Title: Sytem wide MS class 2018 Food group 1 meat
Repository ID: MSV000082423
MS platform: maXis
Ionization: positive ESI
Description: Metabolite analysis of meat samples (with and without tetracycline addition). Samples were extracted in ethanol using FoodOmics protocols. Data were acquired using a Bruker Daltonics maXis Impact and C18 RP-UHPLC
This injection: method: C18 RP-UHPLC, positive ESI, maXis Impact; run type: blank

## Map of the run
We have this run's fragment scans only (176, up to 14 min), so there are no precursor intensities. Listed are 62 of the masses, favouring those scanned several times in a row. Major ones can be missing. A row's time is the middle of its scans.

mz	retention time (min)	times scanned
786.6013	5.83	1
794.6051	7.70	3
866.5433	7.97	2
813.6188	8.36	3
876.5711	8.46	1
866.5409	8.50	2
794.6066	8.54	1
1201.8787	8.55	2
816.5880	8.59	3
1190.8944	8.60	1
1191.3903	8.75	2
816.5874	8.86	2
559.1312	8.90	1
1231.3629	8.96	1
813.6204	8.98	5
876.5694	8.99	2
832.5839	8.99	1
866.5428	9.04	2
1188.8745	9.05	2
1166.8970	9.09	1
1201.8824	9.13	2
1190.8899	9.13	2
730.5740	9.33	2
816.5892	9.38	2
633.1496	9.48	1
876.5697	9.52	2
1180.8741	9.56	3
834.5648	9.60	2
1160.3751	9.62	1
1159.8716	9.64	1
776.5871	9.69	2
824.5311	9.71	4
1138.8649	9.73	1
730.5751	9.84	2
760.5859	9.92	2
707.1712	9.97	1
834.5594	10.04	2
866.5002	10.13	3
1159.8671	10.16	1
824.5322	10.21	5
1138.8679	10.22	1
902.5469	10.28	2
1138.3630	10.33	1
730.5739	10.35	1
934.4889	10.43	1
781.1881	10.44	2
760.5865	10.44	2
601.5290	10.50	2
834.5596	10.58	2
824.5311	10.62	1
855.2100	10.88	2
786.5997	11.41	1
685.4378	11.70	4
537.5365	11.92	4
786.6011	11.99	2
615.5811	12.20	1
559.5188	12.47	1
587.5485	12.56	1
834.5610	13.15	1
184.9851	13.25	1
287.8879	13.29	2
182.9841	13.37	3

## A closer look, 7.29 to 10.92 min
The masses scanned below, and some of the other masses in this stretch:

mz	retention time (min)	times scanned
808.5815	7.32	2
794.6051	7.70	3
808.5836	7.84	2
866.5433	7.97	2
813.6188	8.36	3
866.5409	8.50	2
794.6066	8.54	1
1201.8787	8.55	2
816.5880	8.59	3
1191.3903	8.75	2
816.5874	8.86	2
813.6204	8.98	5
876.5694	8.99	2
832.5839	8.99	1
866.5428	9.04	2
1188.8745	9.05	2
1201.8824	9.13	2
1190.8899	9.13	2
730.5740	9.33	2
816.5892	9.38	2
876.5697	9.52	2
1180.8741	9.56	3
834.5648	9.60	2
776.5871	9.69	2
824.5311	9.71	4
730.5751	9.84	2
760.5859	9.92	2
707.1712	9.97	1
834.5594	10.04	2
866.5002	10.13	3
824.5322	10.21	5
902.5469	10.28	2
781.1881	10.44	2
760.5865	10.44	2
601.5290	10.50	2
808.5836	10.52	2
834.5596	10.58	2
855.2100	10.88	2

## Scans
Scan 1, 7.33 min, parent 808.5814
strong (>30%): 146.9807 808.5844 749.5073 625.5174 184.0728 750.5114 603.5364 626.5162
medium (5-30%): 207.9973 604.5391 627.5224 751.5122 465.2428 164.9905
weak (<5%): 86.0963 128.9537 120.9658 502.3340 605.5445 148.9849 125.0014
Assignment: Composition C44H84NNaO8P+; not identified further. Class: Glycerophospholipids.
Annotated peaks: 86.0963 C5H12N+ | 207.9973 C3H8NNaO6P+ | 603.5364 C39H71O4+ | 749.5073 C41H75NaO8P+ | 808.5844 precursor

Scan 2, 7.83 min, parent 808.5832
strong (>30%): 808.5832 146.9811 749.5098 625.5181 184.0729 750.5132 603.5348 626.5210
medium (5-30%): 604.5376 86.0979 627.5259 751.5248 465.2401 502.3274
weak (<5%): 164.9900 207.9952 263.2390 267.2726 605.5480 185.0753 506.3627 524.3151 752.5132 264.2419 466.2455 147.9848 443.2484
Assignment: Composition C44H84NNaO8P+; not identified further.
Annotated peaks: 465.2401 C23H39NaO6P+ | 749.5098 C41H75NaO8P+ | 751.5248 C41H77NaO8P+ | 808.5832 precursor

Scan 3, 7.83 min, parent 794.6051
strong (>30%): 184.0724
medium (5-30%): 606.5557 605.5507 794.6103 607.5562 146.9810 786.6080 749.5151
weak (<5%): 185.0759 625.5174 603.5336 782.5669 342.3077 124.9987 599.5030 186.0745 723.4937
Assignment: Ion C46H85NO7P+, likely [M+H]+ of C46H84NO7P; structure open. Class: Glycerophospholipids. A better scan would help confirm this.
Annotated peaks: 605.5507 C39H73O4+ | 606.5557 C35H77NO4P+ | 794.6103 precursor

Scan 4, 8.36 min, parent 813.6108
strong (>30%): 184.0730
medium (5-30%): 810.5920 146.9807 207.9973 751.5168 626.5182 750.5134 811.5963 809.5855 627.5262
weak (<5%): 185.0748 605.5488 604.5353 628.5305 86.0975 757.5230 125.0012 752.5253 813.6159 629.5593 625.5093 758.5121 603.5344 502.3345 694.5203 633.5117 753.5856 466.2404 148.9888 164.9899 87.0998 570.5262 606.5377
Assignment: Best ion formula, uncertain: C45H86N2O8P+. This ion alone may not settle the call.
Annotated peaks: 627.5262 C36H72N2O4P+ | 813.6159 precursor

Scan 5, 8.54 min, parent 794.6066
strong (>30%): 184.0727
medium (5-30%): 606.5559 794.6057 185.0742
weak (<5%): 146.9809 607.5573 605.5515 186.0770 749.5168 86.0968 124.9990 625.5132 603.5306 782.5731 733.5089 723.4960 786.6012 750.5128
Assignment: Probably PC O-38:5, C46H84NO7P, as [M+H]+. A better scan would help confirm this.
Annotated peaks: 606.5559 C35H77NO4P+ | 794.6057 precursor

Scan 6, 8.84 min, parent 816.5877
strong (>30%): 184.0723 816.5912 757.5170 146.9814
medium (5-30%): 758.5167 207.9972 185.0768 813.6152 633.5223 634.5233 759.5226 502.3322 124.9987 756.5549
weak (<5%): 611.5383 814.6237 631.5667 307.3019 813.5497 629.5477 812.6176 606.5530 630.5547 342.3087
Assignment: Best ion formula, uncertain: C46H84NNaO7P+.
Annotated peaks: 207.9972 C3H8NNaO6P+ | 502.3322 C26H49NO6P+ | 757.5170 C43H75NaO7P+ | 816.5912 precursor

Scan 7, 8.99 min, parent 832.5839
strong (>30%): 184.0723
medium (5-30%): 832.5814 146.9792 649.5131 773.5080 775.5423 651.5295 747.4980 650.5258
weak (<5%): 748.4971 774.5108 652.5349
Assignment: Best ion formula, uncertain: C46H84NNaO8P+.
Annotated peaks: 773.5080 C43H75NaO8P+ | 832.5814 precursor

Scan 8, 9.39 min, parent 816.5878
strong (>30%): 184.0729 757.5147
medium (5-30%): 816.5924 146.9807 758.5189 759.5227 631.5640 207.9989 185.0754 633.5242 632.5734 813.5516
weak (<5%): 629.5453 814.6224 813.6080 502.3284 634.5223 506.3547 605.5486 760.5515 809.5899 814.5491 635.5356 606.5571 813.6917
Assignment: Best ion formula, uncertain: C46H84NNaO7P+. Class: Glycerophospholipids.
Annotated peaks: 207.9989 C3H8NNaO6P+ | 757.5147 C43H75NaO7P+ | 816.5924 precursor

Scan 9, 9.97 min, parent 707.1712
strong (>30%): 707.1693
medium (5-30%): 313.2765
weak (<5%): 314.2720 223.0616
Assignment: Reads as siloxane background ion. A better scan would help confirm this.

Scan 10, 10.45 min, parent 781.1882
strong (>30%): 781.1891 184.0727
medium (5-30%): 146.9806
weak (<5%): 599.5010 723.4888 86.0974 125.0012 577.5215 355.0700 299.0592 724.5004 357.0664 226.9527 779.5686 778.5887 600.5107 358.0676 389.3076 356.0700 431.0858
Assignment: Reads as siloxane background ion. A better scan would help confirm this.

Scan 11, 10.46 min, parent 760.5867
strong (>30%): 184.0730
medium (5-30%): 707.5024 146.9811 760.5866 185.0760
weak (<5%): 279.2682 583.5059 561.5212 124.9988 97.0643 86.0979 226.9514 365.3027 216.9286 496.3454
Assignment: Ion C42H83NO8P+, likely [M+H]+ of C42H82NO8P; structure open. Class: Glycerophospholipids. A better scan would help confirm this.
Annotated peaks: 279.2682 C19H35O+ | 760.5866 precursor

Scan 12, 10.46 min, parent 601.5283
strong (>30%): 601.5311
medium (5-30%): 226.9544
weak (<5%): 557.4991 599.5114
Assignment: Reads as inorganic or metal-containing ion. A better scan would help confirm this.

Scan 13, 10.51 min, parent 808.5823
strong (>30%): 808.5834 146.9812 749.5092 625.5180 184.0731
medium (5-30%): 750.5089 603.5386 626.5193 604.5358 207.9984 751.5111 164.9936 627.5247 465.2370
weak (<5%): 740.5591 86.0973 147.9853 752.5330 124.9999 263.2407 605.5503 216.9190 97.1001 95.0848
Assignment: Composition C44H84NNaO8P+; not identified further. Class: Glycerophospholipids.
Annotated peaks: 86.0973 C5H12N+ | 207.9984 C3H8NNaO6P+ | 465.2370 C23H39NaO6P+ | 749.5092 C41H75NaO8P+ | 750.5089 C40H74NNaO8P+ | 808.5834 precursor

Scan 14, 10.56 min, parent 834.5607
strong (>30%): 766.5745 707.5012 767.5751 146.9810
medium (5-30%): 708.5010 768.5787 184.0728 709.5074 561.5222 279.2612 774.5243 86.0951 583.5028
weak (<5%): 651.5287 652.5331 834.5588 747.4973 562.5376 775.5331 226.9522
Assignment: Best ion formula, uncertain: C45H82NNaO9P+. This ion alone may not settle the call.
Annotated peaks: 562.5376 C40H68N+ | 834.5588 precursor

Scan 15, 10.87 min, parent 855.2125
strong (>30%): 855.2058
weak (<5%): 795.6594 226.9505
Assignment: Reads as siloxane background ion. A better scan would help confirm this.

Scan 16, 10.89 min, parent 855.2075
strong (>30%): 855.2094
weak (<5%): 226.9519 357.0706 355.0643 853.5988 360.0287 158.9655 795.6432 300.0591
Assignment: Reads as siloxane background ion. A better scan would help confirm this.

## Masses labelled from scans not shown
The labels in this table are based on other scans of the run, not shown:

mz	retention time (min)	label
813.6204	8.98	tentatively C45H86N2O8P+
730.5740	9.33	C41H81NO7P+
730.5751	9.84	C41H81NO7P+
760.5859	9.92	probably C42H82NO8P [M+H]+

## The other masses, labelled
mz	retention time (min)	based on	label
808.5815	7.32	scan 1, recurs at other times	C44H84NNaO8P+ (perhaps background, or a peak's tail)
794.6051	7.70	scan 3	probably C46H84NO7P [M+H]+
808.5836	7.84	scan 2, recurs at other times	C44H84NNaO8P+ (perhaps background, or a peak's tail)
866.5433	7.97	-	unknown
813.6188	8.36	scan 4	tentatively C45H86N2O8P+
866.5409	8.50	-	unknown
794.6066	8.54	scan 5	likely PC O-38:5, C46H84NO7P [M+H]+
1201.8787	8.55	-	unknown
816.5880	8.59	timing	probably [M+Na]+ of the molecule that gives 794.6066 (likely PC O-38:5)
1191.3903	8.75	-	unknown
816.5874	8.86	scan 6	tentatively C46H84NNaO7P+
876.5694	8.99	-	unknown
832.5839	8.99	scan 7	tentatively C46H84NNaO8P+
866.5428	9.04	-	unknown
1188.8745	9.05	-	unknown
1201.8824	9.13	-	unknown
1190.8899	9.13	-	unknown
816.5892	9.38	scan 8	tentatively C46H84NNaO7P+
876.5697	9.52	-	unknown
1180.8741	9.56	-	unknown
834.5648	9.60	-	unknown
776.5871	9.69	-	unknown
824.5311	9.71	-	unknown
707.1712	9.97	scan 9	probably a siloxane background ion
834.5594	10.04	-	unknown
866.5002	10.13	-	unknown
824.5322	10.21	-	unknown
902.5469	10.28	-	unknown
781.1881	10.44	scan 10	probably a siloxane background ion
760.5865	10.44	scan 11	probably C42H82NO8P [M+H]+
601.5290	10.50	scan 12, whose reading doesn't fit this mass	unknown
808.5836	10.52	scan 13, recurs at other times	C44H84NNaO8P+ (perhaps background, or a peak's tail)
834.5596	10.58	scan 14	tentatively C45H82NNaO9P+
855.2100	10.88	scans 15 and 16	probably a siloxane background ion

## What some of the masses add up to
- At 8.54 min, 2 masses probably come from one molecule, likely PC O-38:5 (C46H84NO7P): 794.6066 [M+H]+ and 816.5880 [M+Na]+.